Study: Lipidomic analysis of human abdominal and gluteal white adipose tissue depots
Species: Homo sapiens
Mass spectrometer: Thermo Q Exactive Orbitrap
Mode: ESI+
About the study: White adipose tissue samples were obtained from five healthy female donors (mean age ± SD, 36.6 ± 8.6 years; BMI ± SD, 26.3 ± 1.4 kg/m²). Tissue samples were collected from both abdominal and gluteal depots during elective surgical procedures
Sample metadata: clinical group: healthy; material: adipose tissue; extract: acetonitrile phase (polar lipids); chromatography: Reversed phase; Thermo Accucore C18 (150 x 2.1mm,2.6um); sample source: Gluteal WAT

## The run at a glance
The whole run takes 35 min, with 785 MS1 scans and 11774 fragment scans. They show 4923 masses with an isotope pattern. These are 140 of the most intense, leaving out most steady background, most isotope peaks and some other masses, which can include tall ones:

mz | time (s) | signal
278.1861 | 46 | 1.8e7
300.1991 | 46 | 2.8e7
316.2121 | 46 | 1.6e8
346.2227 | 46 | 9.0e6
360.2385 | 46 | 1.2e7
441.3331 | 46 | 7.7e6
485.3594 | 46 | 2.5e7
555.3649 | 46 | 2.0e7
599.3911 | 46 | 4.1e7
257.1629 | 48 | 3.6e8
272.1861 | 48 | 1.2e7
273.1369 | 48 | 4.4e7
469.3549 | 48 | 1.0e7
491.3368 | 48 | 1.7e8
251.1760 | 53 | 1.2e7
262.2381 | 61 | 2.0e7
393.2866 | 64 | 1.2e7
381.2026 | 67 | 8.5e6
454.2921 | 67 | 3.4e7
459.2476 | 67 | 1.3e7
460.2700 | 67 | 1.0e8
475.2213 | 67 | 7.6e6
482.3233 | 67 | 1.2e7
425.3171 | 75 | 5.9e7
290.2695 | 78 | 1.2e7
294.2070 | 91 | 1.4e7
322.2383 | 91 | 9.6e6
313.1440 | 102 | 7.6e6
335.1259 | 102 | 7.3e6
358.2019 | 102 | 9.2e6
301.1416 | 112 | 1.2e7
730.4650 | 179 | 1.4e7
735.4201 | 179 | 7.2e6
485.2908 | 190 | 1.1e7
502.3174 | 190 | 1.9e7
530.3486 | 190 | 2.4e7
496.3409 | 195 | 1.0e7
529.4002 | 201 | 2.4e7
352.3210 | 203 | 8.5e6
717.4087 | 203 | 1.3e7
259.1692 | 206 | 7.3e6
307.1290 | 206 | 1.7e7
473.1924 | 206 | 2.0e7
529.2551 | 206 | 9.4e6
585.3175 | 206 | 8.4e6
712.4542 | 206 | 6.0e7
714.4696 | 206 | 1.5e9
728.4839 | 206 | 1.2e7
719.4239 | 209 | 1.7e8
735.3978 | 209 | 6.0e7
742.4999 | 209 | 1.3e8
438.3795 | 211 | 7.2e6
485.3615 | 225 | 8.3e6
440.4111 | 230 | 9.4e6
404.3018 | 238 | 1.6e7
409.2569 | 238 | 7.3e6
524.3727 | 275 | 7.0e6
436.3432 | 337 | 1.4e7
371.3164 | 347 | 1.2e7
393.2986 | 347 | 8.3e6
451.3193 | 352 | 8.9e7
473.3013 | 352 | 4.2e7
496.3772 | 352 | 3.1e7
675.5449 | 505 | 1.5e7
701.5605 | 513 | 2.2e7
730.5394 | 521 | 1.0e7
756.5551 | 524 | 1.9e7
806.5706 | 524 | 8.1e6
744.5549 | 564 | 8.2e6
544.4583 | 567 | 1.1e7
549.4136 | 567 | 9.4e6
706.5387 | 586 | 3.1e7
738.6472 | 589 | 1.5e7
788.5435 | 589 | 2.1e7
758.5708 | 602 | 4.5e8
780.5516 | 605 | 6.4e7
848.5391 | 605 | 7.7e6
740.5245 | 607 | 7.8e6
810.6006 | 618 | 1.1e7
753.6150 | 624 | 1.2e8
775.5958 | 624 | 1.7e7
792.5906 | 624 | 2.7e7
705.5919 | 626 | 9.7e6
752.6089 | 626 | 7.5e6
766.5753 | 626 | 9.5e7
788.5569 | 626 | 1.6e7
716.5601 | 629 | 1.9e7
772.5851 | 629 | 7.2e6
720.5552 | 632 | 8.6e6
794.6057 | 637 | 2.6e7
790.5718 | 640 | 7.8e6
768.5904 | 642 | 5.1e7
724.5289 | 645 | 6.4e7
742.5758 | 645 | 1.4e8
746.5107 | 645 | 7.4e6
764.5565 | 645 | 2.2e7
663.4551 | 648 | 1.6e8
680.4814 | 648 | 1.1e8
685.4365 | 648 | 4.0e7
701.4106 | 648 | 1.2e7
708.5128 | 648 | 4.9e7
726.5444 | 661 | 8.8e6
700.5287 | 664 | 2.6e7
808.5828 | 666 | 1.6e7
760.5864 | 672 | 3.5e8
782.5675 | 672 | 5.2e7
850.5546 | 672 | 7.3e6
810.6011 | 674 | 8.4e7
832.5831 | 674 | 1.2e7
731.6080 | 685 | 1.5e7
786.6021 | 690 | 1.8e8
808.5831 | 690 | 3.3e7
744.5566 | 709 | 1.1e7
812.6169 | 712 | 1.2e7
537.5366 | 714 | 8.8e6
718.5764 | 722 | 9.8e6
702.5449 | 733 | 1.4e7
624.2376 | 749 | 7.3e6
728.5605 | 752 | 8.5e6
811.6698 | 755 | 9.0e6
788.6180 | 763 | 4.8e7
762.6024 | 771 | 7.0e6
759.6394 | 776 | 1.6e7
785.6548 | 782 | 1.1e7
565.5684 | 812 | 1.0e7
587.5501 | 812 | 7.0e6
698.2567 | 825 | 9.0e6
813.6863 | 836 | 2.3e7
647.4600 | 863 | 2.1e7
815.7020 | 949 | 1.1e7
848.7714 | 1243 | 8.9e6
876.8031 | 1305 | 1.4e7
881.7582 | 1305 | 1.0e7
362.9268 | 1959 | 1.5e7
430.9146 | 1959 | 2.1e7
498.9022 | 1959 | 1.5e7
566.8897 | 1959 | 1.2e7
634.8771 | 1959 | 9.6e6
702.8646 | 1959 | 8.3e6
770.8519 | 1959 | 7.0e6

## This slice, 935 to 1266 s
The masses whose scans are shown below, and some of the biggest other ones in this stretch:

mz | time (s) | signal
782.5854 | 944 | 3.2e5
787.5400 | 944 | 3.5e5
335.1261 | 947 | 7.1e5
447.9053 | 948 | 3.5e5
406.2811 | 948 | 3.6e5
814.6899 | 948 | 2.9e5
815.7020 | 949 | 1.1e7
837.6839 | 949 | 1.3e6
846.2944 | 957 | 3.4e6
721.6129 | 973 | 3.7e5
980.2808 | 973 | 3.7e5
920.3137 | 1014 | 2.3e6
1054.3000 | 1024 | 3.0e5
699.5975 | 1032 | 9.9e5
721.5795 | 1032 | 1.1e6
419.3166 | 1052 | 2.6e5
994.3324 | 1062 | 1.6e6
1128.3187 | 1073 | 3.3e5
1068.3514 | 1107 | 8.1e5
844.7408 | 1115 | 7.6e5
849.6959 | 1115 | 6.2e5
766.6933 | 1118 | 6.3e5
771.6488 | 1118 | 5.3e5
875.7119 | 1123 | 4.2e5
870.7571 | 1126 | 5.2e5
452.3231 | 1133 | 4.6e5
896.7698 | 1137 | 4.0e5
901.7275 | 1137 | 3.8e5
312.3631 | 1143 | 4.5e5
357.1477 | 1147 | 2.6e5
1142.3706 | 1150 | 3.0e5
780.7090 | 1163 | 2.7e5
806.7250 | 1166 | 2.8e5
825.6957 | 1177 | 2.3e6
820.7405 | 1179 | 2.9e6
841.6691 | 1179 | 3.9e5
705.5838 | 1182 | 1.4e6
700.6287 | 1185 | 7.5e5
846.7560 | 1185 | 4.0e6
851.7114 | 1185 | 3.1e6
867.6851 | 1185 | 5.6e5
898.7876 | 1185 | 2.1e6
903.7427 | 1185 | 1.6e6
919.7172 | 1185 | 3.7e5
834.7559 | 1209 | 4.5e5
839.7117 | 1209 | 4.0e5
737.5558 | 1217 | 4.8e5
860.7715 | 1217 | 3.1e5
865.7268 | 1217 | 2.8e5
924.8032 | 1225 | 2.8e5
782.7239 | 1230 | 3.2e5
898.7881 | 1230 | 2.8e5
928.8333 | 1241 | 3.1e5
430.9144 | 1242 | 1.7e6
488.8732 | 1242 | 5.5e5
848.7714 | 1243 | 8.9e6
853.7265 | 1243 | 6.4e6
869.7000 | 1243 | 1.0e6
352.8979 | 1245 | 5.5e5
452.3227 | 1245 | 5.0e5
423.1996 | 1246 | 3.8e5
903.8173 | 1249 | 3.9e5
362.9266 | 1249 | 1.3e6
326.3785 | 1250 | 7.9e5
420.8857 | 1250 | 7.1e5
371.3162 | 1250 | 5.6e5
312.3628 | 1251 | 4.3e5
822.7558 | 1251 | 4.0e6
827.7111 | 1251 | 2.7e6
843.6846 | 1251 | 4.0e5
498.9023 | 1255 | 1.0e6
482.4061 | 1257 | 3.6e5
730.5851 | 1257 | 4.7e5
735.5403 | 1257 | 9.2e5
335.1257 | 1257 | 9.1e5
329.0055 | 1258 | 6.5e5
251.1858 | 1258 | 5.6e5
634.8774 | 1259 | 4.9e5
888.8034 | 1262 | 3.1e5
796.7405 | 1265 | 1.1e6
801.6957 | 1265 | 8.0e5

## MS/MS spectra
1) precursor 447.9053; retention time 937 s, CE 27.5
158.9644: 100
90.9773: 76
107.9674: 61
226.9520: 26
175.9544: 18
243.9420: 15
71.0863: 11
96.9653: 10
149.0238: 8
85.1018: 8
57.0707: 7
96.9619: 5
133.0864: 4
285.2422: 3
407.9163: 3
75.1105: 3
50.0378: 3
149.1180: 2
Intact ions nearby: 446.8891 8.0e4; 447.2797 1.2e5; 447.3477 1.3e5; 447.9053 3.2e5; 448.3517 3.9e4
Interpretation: Likely inorganic or metal-containing ion.

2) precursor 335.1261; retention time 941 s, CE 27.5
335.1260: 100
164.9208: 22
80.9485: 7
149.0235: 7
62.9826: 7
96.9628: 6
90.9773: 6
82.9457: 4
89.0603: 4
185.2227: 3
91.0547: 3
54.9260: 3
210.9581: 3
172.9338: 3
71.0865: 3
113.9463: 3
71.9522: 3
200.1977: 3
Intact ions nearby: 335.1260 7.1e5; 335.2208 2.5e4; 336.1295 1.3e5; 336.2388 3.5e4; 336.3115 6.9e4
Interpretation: Ion formula C19H20NaO4+; adduct and structure open. This ion alone may not settle the call.

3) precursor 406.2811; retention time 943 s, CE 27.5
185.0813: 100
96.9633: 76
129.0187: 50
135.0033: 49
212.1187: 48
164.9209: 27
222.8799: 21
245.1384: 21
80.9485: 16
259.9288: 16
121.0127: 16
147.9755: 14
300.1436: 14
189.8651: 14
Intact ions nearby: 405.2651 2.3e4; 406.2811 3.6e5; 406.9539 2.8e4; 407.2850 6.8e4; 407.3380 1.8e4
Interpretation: Ion C20H40NO7+, likely [M+NH4]+ of C20H36O7; structure open.

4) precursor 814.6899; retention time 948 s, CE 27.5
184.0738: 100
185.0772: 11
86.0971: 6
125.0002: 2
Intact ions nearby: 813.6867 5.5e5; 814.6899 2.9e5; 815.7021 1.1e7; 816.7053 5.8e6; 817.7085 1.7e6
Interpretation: [M+H]+ of SM 42:2;O2, C47H93N2O6P. What was isolated is the M+1 isotope of that ion.

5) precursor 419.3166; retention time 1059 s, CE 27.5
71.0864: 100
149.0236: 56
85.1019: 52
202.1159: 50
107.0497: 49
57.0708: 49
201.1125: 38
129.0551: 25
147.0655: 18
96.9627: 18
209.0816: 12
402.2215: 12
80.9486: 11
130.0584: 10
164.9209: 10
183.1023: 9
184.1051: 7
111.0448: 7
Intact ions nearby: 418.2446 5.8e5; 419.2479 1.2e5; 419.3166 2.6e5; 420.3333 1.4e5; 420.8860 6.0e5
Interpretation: Ion C26H43O4+, likely [M+H]+ of C26H42O4; structure open.
Chance of each structure for C26H42O4 [M+H]+: Maxacalcitol, C=C1C(=CC=C2CCCC3(C)C2CCC3C(C)OCCC(C)(C)O)CC(O)CC1O, p=0.26; Diisononyl phthalate, CC(C)CCCCCCOC(=O)c1ccccc1C(=O)OCCCCCCC(C)C, p=0.10; bis(4,5-dimethylheptyl) benzene-1,2-dicarboxylate, CCC(C)C(C)CCCOC(=O)c1ccccc1C(=O)OCCCC(C)C(C)CC, p=0.07; Octyl decyl phthalate, CCCCCCCCCCOC(=O)c1ccccc1C(=O)OCCCCCCCC, p=0.06; bis(4,5,5-trimethylhexyl) benzene-1,2-dicarboxylate, CC(CCCOC(=O)c1ccccc1C(=O)OCCCC(C)C(C)(C)C)C(C)(C)C, p=0.04; none of these, p=0.47
Peaks: 209.0816 C11H13O4+; 201.1125 C10H17O4+; 183.1023 C10H15O3+; 149.0236 C8H5O3+; 147.0655 C6H11O4+; 129.0551 C6H9O3+; 111.0448 C6H7O2+; 107.0497 C7H7O+; 85.1019 C6H13+; 71.0864 C5H11+; 57.0708 C4H9+

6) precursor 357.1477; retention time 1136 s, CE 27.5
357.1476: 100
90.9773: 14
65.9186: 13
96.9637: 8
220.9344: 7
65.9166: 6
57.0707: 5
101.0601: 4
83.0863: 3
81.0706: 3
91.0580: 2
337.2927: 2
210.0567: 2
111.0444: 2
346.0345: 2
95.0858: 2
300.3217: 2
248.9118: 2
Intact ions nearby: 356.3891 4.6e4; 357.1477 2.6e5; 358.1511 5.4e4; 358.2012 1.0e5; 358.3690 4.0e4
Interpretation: Fragments with one fitting formula: 111.0444 C6H7O2+, 101.0601 C5H9O2+, 95.0858 C7H11+, 83.0863 C6H11+, 81.0706 C6H9+.

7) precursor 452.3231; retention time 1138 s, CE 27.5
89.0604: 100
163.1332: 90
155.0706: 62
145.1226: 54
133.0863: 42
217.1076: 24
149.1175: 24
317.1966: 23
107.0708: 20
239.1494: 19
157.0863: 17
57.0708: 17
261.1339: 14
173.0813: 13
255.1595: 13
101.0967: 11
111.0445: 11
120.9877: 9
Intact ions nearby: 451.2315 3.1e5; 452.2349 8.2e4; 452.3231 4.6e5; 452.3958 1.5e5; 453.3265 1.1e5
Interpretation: [M+NH4]+ of C22H42O8, probably Bis[2-(2-butoxyethoxy)ethyl] hexandioate, CCCCOCCOCCOC(=O)CCCCC(=O)OCCOCCOCCCC.
Chance of each structure for C22H42O8 [M+NH4]+: Bis[2-(2-butoxyethoxy)ethyl] hexandioate, CCCCOCCOCCOC(=O)CCCCC(=O)OCCOCCOCCCC, p=0.72; none of these, p=0.28
Peaks: 239.1494 C10H23O6+; 217.1076 C10H17O5+; 173.0813 C8H13O4+; 163.1332 C8H19O3+; 157.0863 C8H13O3+; 155.0706 C8H11O3+; 149.1175 C7H17O3+; 145.1226 C8H17O2+; 133.0863 C6H13O3+; 111.0445 C6H7O2+; 107.0708 C4H11O3+; 101.0967 C6H13O+; 89.0604 C4H9O2+; 57.0708 C4H9+

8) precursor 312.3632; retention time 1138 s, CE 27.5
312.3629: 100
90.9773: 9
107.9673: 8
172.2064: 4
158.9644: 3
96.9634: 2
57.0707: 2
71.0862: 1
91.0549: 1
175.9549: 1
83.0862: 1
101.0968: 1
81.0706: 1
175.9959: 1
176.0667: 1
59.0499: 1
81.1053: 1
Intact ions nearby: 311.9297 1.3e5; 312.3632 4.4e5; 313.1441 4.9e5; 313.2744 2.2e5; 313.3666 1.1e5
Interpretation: Fragments with one fitting formula: 172.2064 C11H26N+, 101.0968 C6H13O+, 91.0549 C7H7+, 83.0862 C6H11+.

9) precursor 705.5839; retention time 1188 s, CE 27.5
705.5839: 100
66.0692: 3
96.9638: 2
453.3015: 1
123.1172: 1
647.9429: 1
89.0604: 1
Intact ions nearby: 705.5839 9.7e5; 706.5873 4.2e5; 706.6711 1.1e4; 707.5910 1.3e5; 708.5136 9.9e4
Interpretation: Fragments with one fitting formula: 123.1172 C9H15+, 89.0604 C4H9O2+.

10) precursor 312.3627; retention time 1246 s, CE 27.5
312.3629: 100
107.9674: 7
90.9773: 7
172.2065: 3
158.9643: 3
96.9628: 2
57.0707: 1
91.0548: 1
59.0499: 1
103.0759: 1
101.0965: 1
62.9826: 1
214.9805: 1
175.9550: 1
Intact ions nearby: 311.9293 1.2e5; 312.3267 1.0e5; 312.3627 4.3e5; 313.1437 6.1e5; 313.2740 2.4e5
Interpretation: Fragments with one fitting formula: 172.2065 C11H26N+, 103.0759 C5H11O2+, 101.0965 C6H13O+, 91.0548 C7H7+.

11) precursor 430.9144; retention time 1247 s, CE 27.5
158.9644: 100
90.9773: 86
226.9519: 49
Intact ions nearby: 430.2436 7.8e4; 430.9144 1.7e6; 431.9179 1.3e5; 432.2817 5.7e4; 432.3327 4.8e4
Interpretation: Likely salt cluster ion.

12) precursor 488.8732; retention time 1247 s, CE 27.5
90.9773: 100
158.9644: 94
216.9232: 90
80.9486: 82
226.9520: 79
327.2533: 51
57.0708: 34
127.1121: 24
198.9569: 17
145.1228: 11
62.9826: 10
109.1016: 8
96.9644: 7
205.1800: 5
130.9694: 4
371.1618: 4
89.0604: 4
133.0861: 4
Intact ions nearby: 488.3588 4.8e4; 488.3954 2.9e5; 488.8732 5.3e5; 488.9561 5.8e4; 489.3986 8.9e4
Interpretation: Likely inorganic or metal-containing ion.

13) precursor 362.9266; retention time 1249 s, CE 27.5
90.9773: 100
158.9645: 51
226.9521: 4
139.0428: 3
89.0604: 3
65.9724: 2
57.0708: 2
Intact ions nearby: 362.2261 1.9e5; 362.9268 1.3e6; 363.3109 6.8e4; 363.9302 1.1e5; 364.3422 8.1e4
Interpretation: Likely salt cluster ion.

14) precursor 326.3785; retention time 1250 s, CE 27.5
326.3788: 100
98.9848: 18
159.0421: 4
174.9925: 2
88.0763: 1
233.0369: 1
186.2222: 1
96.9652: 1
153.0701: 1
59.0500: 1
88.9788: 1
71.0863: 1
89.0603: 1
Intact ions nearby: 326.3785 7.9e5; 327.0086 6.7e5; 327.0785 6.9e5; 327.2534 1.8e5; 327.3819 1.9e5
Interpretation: Ion formula probably C22H48N+.

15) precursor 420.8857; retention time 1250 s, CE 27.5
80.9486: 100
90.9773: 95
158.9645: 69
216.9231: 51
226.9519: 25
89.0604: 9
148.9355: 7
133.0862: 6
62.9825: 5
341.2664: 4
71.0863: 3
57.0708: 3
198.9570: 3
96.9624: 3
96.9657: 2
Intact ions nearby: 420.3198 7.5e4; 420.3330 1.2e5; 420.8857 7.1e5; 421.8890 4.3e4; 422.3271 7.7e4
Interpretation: Likely inorganic or metal-containing ion.

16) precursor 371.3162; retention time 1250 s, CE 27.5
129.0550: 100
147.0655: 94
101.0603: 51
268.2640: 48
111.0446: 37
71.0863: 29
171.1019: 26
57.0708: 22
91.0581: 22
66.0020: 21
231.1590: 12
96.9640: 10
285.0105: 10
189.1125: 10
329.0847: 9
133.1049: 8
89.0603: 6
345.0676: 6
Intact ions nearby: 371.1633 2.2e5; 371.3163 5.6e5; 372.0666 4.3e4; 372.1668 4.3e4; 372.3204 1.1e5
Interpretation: Tentatively Di(2-ethylhexyl) adipate, CCCCC(CC)COC(=O)CCCCC(=O)OCC(CC)CCCC (C22H42O4, [M+H]+). Likely class: Fatty Acyls.
Chance of each structure for C22H42O4 [M+H]+: Di(2-ethylhexyl) adipate, CCCCC(CC)COC(=O)CCCCC(=O)OCC(CC)CCCC, p=0.68; Dioctyl adipate, CCCCCCCCOC(=O)CCCCC(=O)OCCCCCCCC, p=0.08; none of these, p=0.24
Peaks: 231.1590 C12H23O4+; 189.1125 C9H17O4+; 171.1019 C9H15O3+; 147.0655 C6H11O4+; 129.0550 C6H9O3+; 111.0446 C6H7O2+; 101.0603 C5H9O2+; 71.0863 C5H11+; 57.0708 C4H9+

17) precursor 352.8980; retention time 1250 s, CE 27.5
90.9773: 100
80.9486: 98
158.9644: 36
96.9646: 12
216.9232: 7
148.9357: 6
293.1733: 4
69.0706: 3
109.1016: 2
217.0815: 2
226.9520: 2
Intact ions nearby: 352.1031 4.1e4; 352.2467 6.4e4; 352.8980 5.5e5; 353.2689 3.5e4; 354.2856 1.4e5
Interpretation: Likely inorganic or metal-containing ion.

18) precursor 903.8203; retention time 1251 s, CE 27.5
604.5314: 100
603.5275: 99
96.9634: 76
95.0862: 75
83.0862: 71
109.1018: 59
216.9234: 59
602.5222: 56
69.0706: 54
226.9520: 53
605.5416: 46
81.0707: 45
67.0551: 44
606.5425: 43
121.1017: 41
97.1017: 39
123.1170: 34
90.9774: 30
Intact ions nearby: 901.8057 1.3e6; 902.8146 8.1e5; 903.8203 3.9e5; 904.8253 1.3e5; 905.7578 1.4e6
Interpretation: Fragments with one fitting formula: 123.1170 C9H15+, 121.1017 C9H13+, 109.1018 C8H13+, 97.1017 C7H13+, 95.0862 C7H11+, 83.0862 C6H11+.

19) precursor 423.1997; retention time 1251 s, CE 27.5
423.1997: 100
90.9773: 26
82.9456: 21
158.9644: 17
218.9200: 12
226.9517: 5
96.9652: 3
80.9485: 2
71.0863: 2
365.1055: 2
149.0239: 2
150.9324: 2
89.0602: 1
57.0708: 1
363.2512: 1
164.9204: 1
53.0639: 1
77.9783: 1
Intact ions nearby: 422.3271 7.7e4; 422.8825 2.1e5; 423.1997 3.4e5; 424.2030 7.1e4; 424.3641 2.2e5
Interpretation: Ion formula C20H32NaO8+; adduct and structure open. This ion alone may not settle the call.

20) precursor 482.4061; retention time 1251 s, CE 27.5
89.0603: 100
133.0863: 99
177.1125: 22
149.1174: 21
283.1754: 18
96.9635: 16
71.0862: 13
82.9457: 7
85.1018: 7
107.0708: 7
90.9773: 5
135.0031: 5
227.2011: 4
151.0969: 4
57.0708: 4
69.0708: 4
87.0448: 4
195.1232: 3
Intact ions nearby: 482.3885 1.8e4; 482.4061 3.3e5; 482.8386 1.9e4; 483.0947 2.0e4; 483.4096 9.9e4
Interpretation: Ion C25H56NO7+, likely [M+NH4]+ of C25H52O7; structure open.
Chance of each structure for C25H52O7 [M+NH4]+: CCCCCCCCCCCCCOCCOCCOCCOCCOCCOCCO, p=0.24; CCCCCCCCCCCC(C)OCCOCCOCCOCCOCCOCCO (in silico), p=0.08; none of these, p=0.68
Peaks: 283.1754 C12H27O7+; 227.2011 C14H27O2+; 151.0969 C6H15O4+; 149.1174 C7H17O3+; 107.0708 C4H11O3+; 85.1018 C6H13+; 71.0862 C5H11+

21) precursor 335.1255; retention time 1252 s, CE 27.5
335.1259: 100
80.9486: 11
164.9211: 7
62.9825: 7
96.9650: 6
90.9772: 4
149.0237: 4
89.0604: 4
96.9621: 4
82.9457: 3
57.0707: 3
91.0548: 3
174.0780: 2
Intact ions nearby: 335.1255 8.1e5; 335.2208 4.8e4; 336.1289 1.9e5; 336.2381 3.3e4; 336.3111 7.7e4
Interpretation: Ion formula C19H20NaO4+; adduct and structure open. This ion alone may not settle the call.

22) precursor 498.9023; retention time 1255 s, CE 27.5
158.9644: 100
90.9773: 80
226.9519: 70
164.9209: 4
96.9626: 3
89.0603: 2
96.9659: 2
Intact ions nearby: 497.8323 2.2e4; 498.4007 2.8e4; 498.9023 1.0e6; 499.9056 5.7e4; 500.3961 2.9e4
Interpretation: Likely salt cluster ion.

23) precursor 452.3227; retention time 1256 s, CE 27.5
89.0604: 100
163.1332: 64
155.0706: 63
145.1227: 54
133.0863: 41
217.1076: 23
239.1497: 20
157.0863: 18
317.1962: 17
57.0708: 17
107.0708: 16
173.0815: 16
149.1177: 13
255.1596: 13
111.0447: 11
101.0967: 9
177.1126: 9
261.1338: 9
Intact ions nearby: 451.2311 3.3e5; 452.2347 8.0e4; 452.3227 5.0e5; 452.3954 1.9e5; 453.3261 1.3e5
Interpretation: [M+NH4]+ of C22H42O8, probably Bis[2-(2-butoxyethoxy)ethyl] hexandioate, CCCCOCCOCCOC(=O)CCCCC(=O)OCCOCCOCCCC.
Chance of each structure for C22H42O8 [M+NH4]+: Bis[2-(2-butoxyethoxy)ethyl] hexandioate, CCCCOCCOCCOC(=O)CCCCC(=O)OCCOCCOCCCC, p=0.72; none of these, p=0.28
Peaks: 239.1497 C10H23O6+; 217.1076 C10H17O5+; 177.1126 C8H17O4+; 173.0815 C8H13O4+; 163.1332 C8H19O3+; 157.0863 C8H13O3+; 155.0706 C8H11O3+; 149.1177 C7H17O3+; 145.1227 C8H17O2+; 133.0863 C6H13O3+; 111.0447 C6H7O2+; 107.0708 C4H11O3+; 101.0967 C6H13O+; 89.0604 C4H9O2+; 57.0708 C4H9+

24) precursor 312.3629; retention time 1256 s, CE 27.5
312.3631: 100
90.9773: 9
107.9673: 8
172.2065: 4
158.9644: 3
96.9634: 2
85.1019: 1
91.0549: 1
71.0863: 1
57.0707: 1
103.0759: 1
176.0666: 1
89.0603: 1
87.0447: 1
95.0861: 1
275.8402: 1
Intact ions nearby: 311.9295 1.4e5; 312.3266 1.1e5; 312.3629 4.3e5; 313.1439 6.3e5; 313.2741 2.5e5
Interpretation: Ion formula probably C21H46N+. This spectrum alone may not be enough to confirm it.

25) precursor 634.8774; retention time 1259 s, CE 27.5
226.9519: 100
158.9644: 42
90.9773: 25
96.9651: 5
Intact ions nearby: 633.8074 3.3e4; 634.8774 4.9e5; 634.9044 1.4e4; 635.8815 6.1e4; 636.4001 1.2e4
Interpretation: Likely salt cluster ion.

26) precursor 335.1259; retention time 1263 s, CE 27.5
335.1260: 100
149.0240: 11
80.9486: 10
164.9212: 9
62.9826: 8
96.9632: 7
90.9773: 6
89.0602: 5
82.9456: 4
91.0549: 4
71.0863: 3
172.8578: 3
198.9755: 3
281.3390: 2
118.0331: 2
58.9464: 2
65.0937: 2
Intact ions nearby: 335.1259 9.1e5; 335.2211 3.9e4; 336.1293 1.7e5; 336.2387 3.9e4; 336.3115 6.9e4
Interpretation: Ion formula C19H20NaO4+; adduct and structure open. This ion alone may not settle the call.

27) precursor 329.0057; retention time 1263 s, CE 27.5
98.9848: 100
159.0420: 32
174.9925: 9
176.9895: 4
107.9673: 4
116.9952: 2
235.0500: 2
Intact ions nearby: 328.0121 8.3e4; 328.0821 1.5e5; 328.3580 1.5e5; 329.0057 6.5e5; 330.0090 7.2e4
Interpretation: Ion formula probably C9H19Cl3O4P+. What was isolated is the M+2 isotope of that ion.

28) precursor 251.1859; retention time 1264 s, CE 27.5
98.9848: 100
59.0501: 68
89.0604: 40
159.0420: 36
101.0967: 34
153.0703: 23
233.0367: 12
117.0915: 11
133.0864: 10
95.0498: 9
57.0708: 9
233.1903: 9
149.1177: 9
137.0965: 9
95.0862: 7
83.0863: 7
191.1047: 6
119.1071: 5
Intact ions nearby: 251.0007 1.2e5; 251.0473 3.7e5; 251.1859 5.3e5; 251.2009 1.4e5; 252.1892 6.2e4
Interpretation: Ion C12H27O5+, likely [M+H]+ of C12H26O5; structure open. The spectrum may be mixed.

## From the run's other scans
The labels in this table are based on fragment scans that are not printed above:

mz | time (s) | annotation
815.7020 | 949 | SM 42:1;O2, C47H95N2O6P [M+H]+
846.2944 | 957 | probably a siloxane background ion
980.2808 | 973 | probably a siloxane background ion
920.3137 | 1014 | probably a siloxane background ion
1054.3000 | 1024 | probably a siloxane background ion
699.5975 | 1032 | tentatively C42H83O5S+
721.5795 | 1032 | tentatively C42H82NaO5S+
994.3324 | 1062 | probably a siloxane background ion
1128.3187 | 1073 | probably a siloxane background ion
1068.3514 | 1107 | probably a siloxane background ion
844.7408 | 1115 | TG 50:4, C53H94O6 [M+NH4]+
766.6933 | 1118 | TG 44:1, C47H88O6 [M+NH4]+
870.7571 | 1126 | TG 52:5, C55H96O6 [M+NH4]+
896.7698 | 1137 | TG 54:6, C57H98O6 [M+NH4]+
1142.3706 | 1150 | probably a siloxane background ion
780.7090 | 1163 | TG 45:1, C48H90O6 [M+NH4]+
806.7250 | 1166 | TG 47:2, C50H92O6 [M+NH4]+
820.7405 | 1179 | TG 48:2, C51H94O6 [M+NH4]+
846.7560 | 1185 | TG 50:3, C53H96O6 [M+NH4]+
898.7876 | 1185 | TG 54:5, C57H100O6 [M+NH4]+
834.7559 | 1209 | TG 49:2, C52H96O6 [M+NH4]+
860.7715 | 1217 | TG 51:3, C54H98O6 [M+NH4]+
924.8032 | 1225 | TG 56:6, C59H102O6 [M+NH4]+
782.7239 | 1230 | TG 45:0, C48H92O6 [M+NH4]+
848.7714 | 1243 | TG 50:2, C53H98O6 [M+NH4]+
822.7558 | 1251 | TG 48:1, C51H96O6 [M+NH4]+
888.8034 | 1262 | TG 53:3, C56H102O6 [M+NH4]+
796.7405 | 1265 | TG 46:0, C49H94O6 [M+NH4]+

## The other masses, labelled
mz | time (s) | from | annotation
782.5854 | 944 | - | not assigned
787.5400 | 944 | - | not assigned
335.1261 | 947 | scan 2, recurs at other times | probably C19H20NaO4+ (perhaps background, or a peak's tail)
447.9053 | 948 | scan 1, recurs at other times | probably an inorganic or metal-containing ion (perhaps background, or a peak's tail)
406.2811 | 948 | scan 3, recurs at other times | probably C20H36O7 [M+NH4]+ (perhaps background, or a peak's tail)
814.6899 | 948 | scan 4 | perhaps an isotope peak of C47H94N2O6P+
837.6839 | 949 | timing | probably [M+Na]+ of the molecule that gives 815.7020 (SM 42:1;O2)
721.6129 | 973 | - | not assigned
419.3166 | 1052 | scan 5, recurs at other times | probably C26H42O4 [M+H]+ (perhaps background, or a peak's tail)
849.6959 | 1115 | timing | probably [M+Na]+ of the molecule that gives 844.7408 (TG 50:4)
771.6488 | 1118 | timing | probably [M+Na]+ of the molecule that gives 766.6933 (TG 44:1)
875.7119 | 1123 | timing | probably [M+Na]+ of the molecule that gives 870.7571 (TG 52:5)
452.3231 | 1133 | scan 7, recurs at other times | likely Bis[2-(2-butoxyethoxy)ethyl] hexandioate, C22H42O8 [M+NH4]+, usually a lab contaminant (perhaps background, or a peak's tail)
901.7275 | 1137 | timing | probably [M+Na]+ of the molecule that gives 896.7698 (TG 54:6)
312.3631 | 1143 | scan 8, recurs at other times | not assigned (perhaps background, or a peak's tail)
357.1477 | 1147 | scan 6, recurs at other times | not assigned (perhaps background, or a peak's tail)
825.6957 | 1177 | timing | probably [M+Na]+ of the molecule that gives 820.7405 (TG 48:2)
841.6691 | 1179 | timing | probably [M+K]+ of the molecule that gives 820.7405 (TG 48:2)
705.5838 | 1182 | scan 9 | not assigned
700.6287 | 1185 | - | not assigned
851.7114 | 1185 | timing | probably [M+Na]+ of the molecule that gives 846.7560 (TG 50:3)
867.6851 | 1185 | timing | probably [M+K]+ of the molecule that gives 846.7560 (TG 50:3)
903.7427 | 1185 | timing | probably [M+Na]+ of the molecule that gives 898.7876 (TG 54:5)
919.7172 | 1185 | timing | probably [M+K]+ of the molecule that gives 898.7876 (TG 54:5)
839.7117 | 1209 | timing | probably [M+Na]+ of the molecule that gives 834.7559 (TG 49:2)
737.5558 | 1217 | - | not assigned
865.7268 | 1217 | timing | probably [M+Na]+ of the molecule that gives 860.7715 (TG 51:3)
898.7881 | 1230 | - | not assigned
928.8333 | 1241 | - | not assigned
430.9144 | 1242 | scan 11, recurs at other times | probably a salt cluster ion (perhaps background, or a peak's tail)
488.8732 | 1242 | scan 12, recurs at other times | probably an inorganic or metal-containing ion (perhaps background, or a peak's tail)
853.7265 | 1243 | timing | probably [M+Na]+ of the molecule that gives 848.7714 (TG 50:2)
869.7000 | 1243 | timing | probably [M+K]+ of the molecule that gives 848.7714 (TG 50:2)
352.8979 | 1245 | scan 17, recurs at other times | probably an inorganic or metal-containing ion (perhaps background, or a peak's tail)
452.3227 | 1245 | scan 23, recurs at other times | likely Bis[2-(2-butoxyethoxy)ethyl] hexandioate, C22H42O8 [M+NH4]+, usually a lab contaminant (perhaps background, or a peak's tail)
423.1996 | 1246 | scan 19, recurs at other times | probably C20H32NaO8+ (perhaps background, or a peak's tail)
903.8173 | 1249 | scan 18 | not assigned
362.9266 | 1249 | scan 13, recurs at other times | probably a salt cluster ion (perhaps background, or a peak's tail)
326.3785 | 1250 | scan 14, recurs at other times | tentatively C22H48N+ (perhaps background, or a peak's tail)
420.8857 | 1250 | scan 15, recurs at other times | probably an inorganic or metal-containing ion (perhaps background, or a peak's tail)
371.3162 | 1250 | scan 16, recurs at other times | tentatively Di(2-ethylhexyl) adipate, C22H42O4 [M+H]+, usually a lab contaminant (perhaps background, or a peak's tail)
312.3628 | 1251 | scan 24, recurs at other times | tentatively C21H46N+ (perhaps background, or a peak's tail)
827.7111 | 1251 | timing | probably [M+Na]+ of the molecule that gives 822.7558 (TG 48:1)
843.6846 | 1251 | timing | probably [M+K]+ of the molecule that gives 822.7558 (TG 48:1)
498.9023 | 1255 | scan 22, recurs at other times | probably a salt cluster ion (perhaps background, or a peak's tail)
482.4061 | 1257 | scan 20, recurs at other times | probably C25H52O7 [M+NH4]+ (perhaps background, or a peak's tail)
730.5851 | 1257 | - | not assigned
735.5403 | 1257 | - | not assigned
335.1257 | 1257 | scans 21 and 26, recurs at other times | probably C19H20NaO4+ (perhaps background, or a peak's tail)
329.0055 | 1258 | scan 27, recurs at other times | perhaps an isotope peak of C9H19Cl3O4P+ (perhaps background, or a peak's tail)
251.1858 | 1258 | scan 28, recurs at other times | probably C12H26O5 [M+H]+ (the spectrum may be mixed) (perhaps background, or a peak's tail)
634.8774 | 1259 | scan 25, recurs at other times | probably a salt cluster ion (perhaps background, or a peak's tail)
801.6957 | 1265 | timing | probably [M+Na]+ of the molecule that gives 796.7405 (TG 46:0)

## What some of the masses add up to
- At 949 s, 2 masses probably come from one molecule, SM 42:1;O2 (C47H95N2O6P): 815.7020 [M+H]+ and 837.6839 [M+Na]+.
- At 1115 s, 2 masses probably come from one molecule, TG 50:4 (C53H94O6): 844.7408 [M+NH4]+ and 849.6959 [M+Na]+.
- At 1118 s, 2 masses probably come from one molecule, TG 44:1 (C47H88O6): 766.6933 [M+NH4]+ and 771.6488 [M+Na]+.
- At 1126 s, 2 masses probably come from one molecule, TG 52:5 (C55H96O6): 870.7571 [M+NH4]+ and 875.7119 [M+Na]+.
- At 1137 s, 2 masses probably come from one molecule, TG 54:6 (C57H98O6): 896.7698 [M+NH4]+ and 901.7275 [M+Na]+.
- At 1179 s, 3 masses probably come from one molecule, TG 48:2 (C51H94O6): 820.7405 [M+NH4]+, 825.6957 [M+Na]+ and 841.6691 [M+K]+.
- At 1185 s, 3 masses probably come from one molecule, TG 50:3 (C53H96O6): 846.7560 [M+NH4]+, 851.7114 [M+Na]+ and 867.6851 [M+K]+.
- At 1185 s, 3 masses probably come from one molecule, TG 54:5 (C57H100O6): 898.7876 [M+NH4]+, 903.7427 [M+Na]+ and 919.7172 [M+K]+.
- At 1209 s, 2 masses probably come from one molecule, TG 49:2 (C52H96O6): 834.7559 [M+NH4]+ and 839.7117 [M+Na]+.
- At 1217 s, 2 masses probably come from one molecule, TG 51:3 (C54H98O6): 860.7715 [M+NH4]+ and 865.7268 [M+Na]+.
- At 1243 s, 3 masses probably come from one molecule, TG 50:2 (C53H98O6): 848.7714 [M+NH4]+, 853.7265 [M+Na]+ and 869.7000 [M+K]+.
- At 1251 s, 3 masses probably come from one molecule, TG 48:1 (C51H96O6): 822.7558 [M+NH4]+, 827.7111 [M+Na]+ and 843.6846 [M+K]+.
- At 1265 s, 2 masses probably come from one molecule, TG 46:0 (C49H94O6): 796.7405 [M+NH4]+ and 801.6957 [M+Na]+.